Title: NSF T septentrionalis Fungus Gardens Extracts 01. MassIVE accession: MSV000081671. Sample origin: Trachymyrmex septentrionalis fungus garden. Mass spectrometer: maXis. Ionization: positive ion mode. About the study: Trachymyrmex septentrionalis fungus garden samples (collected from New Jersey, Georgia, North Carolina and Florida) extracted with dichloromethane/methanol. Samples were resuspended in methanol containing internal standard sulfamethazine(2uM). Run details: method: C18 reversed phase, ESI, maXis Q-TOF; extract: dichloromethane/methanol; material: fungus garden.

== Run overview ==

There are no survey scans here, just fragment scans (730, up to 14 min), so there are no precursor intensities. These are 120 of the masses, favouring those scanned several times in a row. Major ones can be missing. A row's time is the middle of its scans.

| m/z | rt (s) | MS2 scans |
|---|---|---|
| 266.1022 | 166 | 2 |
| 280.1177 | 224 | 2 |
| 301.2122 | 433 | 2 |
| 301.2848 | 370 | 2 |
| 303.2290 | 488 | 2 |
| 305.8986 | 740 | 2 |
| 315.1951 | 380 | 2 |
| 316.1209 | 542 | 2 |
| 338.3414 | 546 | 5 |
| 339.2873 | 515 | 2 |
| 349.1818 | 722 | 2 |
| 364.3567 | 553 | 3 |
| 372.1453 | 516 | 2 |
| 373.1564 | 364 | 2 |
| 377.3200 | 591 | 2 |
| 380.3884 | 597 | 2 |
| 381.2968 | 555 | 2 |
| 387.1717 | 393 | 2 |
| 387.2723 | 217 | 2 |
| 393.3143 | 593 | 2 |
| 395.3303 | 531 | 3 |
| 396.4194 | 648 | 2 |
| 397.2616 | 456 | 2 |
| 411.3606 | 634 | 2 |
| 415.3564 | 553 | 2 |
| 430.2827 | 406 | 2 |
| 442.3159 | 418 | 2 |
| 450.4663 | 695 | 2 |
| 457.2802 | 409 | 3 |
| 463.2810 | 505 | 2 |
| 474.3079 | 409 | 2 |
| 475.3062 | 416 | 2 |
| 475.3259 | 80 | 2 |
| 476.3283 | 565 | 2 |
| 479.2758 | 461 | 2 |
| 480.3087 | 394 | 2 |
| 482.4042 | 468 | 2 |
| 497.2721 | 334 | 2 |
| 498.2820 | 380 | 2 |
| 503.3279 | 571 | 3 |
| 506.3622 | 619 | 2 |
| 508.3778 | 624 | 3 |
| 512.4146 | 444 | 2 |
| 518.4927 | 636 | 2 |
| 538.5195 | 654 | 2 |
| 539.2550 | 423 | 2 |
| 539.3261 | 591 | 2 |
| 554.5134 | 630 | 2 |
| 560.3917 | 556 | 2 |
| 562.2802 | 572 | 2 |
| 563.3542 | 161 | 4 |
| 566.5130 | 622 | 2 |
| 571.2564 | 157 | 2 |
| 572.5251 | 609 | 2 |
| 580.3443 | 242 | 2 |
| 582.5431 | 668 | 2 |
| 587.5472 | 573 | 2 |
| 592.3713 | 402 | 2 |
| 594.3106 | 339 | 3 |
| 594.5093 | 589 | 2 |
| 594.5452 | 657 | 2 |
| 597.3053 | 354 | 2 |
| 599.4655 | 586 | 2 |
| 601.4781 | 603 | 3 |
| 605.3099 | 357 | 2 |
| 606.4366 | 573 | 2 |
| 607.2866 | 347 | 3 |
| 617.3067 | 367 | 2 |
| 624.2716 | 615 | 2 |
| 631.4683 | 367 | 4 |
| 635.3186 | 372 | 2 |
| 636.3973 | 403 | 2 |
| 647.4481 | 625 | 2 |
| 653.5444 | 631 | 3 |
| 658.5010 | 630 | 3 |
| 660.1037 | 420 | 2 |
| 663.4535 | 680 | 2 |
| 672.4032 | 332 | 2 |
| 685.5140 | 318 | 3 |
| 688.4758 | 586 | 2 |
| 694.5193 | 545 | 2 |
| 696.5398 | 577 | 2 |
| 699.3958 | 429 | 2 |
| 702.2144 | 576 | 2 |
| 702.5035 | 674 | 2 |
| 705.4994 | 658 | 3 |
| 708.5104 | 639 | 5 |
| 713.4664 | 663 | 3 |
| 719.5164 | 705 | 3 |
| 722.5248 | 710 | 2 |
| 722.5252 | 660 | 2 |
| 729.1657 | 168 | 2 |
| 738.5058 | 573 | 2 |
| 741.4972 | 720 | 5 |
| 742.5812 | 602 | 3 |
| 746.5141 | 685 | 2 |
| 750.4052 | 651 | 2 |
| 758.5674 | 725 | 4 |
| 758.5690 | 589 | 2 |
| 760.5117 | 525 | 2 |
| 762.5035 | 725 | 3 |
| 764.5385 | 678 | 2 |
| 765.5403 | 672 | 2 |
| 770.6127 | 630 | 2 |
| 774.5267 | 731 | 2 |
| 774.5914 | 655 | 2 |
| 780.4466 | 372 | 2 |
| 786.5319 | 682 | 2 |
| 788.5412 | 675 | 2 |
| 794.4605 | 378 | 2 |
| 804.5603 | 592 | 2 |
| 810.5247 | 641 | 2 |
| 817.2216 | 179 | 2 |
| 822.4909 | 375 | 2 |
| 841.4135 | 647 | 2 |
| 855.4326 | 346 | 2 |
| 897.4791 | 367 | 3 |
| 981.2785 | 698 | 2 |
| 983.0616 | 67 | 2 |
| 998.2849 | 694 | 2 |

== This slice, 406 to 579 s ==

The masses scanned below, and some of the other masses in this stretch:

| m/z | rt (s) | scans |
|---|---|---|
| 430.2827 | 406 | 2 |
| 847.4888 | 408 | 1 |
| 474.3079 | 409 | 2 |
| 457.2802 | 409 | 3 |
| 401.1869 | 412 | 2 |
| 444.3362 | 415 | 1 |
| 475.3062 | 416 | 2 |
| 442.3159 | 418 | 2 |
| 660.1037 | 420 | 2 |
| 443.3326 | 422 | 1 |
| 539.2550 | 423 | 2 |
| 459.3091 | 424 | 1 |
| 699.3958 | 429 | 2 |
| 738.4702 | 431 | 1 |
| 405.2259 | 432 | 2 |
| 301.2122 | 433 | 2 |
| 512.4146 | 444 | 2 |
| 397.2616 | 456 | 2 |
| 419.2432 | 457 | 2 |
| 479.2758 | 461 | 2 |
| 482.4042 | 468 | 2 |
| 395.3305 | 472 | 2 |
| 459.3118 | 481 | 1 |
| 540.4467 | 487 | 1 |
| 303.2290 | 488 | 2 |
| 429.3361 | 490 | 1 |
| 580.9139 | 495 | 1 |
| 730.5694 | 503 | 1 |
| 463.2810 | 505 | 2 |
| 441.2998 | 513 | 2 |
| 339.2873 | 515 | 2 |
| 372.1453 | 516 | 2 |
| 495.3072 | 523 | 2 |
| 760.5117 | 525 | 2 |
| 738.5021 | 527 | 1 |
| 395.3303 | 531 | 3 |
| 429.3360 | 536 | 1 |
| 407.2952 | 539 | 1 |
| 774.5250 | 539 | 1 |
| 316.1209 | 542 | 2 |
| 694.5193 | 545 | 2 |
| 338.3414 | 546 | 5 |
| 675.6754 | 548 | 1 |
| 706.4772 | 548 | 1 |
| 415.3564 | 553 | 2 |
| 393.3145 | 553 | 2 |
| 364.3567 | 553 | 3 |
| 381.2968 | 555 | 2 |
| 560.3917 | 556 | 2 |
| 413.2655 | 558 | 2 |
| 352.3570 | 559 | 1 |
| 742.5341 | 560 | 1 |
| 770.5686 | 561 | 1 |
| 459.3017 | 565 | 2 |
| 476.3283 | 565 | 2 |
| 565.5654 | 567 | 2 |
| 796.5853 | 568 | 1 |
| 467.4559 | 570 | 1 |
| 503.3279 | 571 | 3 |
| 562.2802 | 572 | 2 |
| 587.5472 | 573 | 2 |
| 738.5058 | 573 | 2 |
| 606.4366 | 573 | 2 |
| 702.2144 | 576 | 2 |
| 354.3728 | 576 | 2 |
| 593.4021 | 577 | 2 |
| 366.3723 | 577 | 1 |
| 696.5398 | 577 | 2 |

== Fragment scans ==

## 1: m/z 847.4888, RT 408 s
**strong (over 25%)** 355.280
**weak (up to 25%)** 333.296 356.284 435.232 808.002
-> Tentative composition C38H80NaO14S2+. Another ion of the same compound would help confirm this.

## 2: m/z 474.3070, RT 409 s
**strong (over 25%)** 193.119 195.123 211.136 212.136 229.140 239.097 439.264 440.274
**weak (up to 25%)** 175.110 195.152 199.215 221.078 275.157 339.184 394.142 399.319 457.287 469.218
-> Tentative composition C24H44NO8+. This scan alone may not settle the call. Much of the strong signal is not assigned to this ion.

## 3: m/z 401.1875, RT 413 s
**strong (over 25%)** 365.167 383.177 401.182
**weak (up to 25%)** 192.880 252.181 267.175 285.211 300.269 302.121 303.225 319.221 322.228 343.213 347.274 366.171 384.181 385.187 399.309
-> Neutral losses: H2O to 383.177, 2 H2O to 365.167.

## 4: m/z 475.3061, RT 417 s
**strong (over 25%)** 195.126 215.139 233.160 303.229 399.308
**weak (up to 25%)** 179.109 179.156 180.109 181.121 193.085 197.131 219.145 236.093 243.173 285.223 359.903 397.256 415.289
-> Tentative composition C28H43O6+. Another ion of the same compound would help confirm this.

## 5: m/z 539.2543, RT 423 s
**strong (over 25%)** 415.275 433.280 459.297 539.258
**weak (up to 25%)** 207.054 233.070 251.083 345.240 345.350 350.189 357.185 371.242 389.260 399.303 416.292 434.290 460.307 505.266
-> Neutral losses: SO3 to 459.297. Formula candidates: C23H44N2O8PS+, score 0.16.

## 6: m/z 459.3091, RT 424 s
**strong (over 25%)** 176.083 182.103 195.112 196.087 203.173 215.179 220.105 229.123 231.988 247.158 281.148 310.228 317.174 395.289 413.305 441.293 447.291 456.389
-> Neutral losses: CH2O2 to 413.305. Fragment formulas: 413.305 C27H41O3+, 317.174 C19H25O4+, 215.179 C16H23+. Tentative composition C28H43O5+.

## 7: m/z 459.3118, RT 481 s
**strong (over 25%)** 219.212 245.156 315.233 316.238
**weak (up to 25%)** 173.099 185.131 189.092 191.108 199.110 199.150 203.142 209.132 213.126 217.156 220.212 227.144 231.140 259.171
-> Ion formula C28H43O5+; adduct and structure open. This scan alone may not settle the call.

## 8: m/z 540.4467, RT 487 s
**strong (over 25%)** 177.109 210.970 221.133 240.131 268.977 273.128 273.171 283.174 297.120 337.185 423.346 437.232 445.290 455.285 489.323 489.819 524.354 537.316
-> Tentative composition C28H62NO8+. This scan alone may not settle the call. Much of the strong signal is not assigned to this ion.

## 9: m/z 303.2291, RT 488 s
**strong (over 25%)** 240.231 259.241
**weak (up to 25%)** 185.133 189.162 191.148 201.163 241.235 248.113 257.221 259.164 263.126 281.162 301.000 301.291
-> Ion formula C18H32NaO2+; adduct and structure open. Another ion of the same compound would help confirm this. Much of the strong signal is not assigned to this ion.

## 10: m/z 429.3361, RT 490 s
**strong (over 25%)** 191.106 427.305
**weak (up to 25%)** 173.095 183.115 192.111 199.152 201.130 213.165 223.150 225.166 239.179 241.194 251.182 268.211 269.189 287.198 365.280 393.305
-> Fragment formulas: 269.189 C19H25O+, 239.179 C18H23+, 191.106 C12H15O2+. Tentative composition C28H45O3+.

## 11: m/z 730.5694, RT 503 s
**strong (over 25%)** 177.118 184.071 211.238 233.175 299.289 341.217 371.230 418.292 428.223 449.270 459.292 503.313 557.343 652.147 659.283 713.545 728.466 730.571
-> Neutral losses: NH3 to 713.545. Tentative composition C41H81NO7P+. This scan alone may not settle the call.

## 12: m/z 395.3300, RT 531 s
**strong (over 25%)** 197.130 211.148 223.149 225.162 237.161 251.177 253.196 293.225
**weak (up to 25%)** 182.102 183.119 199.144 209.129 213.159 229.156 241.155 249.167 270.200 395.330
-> Ion formula C28H43O+; adduct and structure open. This scan alone may not settle the call.

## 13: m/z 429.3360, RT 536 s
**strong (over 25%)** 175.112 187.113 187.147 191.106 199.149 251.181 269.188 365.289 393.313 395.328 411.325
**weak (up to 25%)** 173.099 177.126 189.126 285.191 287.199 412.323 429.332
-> Neutral losses: H2O to 411.325. Assigned product ions: 411.325 C28H43O2+, 393.313 C28H41O+, 175.112 C12H15O+. Ion formula C28H45O3+; adduct and structure open.

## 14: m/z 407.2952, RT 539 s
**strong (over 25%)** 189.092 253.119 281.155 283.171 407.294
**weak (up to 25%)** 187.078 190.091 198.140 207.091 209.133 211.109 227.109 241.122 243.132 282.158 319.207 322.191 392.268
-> Tentative composition C28H39O2+. This scan alone may not settle the call.

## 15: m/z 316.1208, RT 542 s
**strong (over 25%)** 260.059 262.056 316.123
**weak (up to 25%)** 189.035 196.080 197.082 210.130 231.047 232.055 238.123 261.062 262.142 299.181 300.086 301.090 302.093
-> Neutral losses: C4H8 to 260.059. Tentatively Bumetrizole, Cc1cc(-n2nc3ccc(Cl)cc3n2)c(O)c(C(C)(C)C)c1 (C17H18ClN3O, [M+H]+). This scan alone may not settle the call.
Candidates for C17H18ClN3O [M+H]+, with the chance of each:
  Bumetrizole, Cc1cc(-n2nc3ccc(Cl)cc3n2)c(O)c(C(C)(C)C)c1, p=0.58
  none of these, p=0.42

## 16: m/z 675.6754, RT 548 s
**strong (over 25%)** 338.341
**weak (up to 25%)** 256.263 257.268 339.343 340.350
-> Peaks explained: 338.341 C22H44NO+, 256.263 C16H34NO+. Ion formula C44H87N2O2+; adduct and structure open.

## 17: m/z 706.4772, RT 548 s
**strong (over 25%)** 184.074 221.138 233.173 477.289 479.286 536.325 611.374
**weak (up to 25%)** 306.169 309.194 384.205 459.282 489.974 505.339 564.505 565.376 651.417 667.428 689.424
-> Fragments: 306.169 C17H24NO4+, 233.173 C12H25O4+, 184.074 C5H15NO4P+. ether phosphatidylcholine; PC O-32:7; C40H68NO7P; [M+H]+. Only the total of carbons and double bonds is known.

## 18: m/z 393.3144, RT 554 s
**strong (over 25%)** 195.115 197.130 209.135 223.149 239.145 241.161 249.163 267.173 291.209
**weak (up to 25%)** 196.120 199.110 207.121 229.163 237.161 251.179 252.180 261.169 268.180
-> Tentative composition C28H41O+. This scan alone may not settle the call.

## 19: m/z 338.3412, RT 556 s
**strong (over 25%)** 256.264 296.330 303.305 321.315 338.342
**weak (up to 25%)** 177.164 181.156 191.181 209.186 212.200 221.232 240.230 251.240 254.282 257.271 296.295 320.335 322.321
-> Ion formula C22H44NO+; adduct and structure open.
Candidates for C22H43NO [M+H]+, with the chance of each:
  N-cyclohexylhexadecanamide, CCCCCCCCCCCCCCCC(=O)NC1CCCCC1, p=0.14
  none of these, p=0.86

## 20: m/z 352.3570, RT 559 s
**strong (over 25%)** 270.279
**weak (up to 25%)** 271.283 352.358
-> Likely formula C23H45NO ([M+H]+, ion C23H46NO+).
Candidates for C23H45NO [M+H]+, with the chance of each:
  N-cyclohexylheptadecanamide, CCCCCCCCCCCCCCCCC(=O)NC1CCCCC1, p=0.25
  CCCCCCCCCCCCCCCC(=O)N(C)C1CCCCC1 (in silico), p=0.04
  none of these, p=0.71

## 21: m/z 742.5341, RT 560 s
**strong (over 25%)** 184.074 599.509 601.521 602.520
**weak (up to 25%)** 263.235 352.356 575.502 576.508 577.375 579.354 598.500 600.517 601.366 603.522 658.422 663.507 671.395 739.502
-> Assigned product ions: 601.521 C39H69O4+, 576.508 C33H71NO4P+, 575.502 C37H67O4+, 352.356 C23H46NO+. Tentative composition C41H77NO8P+. Class: Glycerophospholipids.

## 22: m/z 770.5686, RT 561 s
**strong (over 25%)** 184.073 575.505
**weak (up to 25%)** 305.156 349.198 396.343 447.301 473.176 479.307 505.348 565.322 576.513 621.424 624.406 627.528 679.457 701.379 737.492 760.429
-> Ion formula C43H81NO8P+; adduct and structure open. Class: Glycerophospholipids.

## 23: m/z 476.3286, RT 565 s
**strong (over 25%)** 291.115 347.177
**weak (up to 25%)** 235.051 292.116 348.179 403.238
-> Assigned product ions: 403.238 C24H36O3P+, 347.177 C20H28O3P+, 291.115 C16H20O3P+, 235.051 C12H12O3P+. Tentatively bis(2,4-ditert-butylphenyl) hydrogen phosphite, CC(C)(C)c1ccc(OP(O)Oc2ccc(C(C)(C)C)cc2C(C)(C)C)c(C(C)(C)C)c1 (C28H43O3P, [M+NH4]+). Class: Benzene and substituted derivatives.
Candidates for C28H43O3P [M+NH4]+, with the chance of each:
  bis(2,4-ditert-butylphenyl) hydrogen phosphite, CC(C)(C)c1ccc(OP(O)Oc2ccc(C(C)(C)C)cc2C(C)(C)C)c(C(C)(C)C)c1, p=0.58
  none of these, p=0.42

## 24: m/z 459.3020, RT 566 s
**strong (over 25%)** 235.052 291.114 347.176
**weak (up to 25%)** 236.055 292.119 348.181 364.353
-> Comes out with scan 23, and together they fit one molecule, C28H43O3P, as [M+NH4]+ there and [M+H]+ here. The ion is then C28H44O3P+.
Candidates for C28H43O3P [M+H]+, with the chance of each:
  bis(2,4-ditert-butylphenyl) hydrogen phosphite, CC(C)(C)c1ccc(OP(O)Oc2ccc(C(C)(C)C)cc2C(C)(C)C)c(C(C)(C)C)c1, p=0.49
  bis(3,5-ditert-butylphenyl) hydrogen phosphite, CC(C)(C)c1cc(OP(O)Oc2cc(C(C)(C)C)cc(C(C)(C)C)c2)cc(C(C)(C)C)c1, p=0.03
  bis(3,4-ditert-butylphenyl) hydrogen phosphite, CC(C)(C)c1ccc(OP(O)Oc2ccc(C(C)(C)C)c(C(C)(C)C)c2)cc1C(C)(C)C, p=0.03
  none of these, p=0.45

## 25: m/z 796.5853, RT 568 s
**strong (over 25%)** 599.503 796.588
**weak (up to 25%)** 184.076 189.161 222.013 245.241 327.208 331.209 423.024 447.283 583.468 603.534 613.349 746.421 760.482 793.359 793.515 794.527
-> Peaks explained: 599.503 C39H67O4+, 184.076 C12H10NO+. Tentative composition C45H83NO8P+.

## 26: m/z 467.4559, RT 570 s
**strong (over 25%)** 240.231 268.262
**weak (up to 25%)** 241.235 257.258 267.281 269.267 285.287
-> Fragments: 268.262 C17H34NO+, 257.258 C15H33N2O+, 240.231 C15H30NO+. Likely formula C29H58N2O2 ([M+H]+, ion C29H59N2O2+). Class: Fatty Acyls.

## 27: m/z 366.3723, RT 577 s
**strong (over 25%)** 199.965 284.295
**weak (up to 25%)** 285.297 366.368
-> Likely formula C24H47NO ([M+H]+, ion C24H48NO+).
Candidates for C24H47NO [M+H]+, with the chance of each:
  N-cyclohexyloctadecanamide, CCCCCCCCCCCCCCCCCC(=O)NC1CCCCC1, p=0.47
  none of these, p=0.53

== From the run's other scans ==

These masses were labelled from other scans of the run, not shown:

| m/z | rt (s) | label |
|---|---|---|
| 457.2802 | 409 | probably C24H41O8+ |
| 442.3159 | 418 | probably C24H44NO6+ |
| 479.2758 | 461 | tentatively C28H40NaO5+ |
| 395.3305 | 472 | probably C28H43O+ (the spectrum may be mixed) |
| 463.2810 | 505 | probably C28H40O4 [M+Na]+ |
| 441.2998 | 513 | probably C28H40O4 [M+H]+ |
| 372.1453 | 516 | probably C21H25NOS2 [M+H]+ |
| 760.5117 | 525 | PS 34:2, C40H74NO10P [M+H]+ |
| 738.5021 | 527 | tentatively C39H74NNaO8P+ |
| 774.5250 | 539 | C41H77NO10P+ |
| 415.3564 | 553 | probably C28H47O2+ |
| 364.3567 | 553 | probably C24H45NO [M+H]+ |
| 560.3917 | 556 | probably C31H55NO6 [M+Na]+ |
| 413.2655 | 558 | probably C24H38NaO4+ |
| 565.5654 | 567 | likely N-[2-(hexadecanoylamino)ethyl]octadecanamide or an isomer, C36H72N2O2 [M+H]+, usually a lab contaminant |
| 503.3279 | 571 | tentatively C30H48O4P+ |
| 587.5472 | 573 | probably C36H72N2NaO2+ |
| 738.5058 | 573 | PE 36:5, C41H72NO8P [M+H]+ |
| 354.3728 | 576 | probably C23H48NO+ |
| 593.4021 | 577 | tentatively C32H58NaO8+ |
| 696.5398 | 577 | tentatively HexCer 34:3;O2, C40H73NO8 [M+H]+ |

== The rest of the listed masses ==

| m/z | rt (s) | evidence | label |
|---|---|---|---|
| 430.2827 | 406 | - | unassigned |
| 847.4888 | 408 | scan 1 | tentatively C38H80NaO14S2+ |
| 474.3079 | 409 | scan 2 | tentatively C24H44NO8+ (the spectrum may be mixed) |
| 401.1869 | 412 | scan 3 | unassigned |
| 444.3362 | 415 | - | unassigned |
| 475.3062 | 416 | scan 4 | tentatively C28H43O6+ |
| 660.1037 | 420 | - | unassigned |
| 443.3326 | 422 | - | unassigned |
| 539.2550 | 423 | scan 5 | unassigned |
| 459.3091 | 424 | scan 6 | tentatively C28H43O5+ |
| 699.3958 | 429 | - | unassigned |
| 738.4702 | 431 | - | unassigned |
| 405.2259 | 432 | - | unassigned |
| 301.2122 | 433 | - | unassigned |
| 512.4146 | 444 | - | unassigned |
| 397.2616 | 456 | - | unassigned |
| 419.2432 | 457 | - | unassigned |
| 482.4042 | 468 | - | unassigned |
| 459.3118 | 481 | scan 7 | probably C28H43O5+ |
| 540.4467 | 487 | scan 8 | tentatively C28H62NO8+ (the spectrum may be mixed) |
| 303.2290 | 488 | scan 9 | probably C18H32NaO2+ (the spectrum may be mixed) |
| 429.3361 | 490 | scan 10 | tentatively C28H45O3+ |
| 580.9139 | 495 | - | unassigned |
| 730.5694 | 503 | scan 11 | tentatively C41H81NO7P+ |
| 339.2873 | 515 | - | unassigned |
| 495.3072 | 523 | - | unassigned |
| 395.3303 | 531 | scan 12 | probably C28H43O+ |
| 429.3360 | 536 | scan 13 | probably C28H45O3+ |
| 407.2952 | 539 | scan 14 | tentatively C28H39O2+ |
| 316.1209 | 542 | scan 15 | tentatively Bumetrizole, C17H18ClN3O [M+H]+, usually a lab contaminant |
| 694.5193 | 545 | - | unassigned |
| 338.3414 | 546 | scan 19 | C22H44NO+ |
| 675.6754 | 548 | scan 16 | C44H87N2O2+ |
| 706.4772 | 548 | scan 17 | PC O-32:7, C40H68NO7P [M+H]+ |
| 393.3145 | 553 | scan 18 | tentatively C28H41O+ |
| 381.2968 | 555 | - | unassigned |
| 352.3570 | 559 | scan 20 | probably C23H45NO [M+H]+ |
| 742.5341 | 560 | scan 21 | tentatively C41H77NO8P+ |
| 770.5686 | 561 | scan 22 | C43H81NO8P+ |
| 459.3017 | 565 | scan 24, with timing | probably [M+H]+ of the molecule that gives 476.3283 (C28H43O3P), usually a lab contaminant |
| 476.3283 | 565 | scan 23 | tentatively bis(2,4-ditert-butylphenyl) hydrogen phosphite, C28H43O3P [M+NH4]+, usually a lab contaminant |
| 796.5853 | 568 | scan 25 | tentatively C45H83NO8P+ |
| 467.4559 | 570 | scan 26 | probably C29H58N2O2 [M+H]+ |
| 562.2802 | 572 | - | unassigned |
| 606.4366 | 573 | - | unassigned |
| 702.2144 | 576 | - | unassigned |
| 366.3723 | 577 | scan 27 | probably C24H47NO [M+H]+ |

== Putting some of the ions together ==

- At 565 s, 2 masses probably come from one molecule, tentatively bis(2,4-ditert-butylphenyl) hydrogen phosphite (C28H43O3P), usually a lab contaminant: 476.3283 [M+NH4]+ and 459.3017 [M+H]+.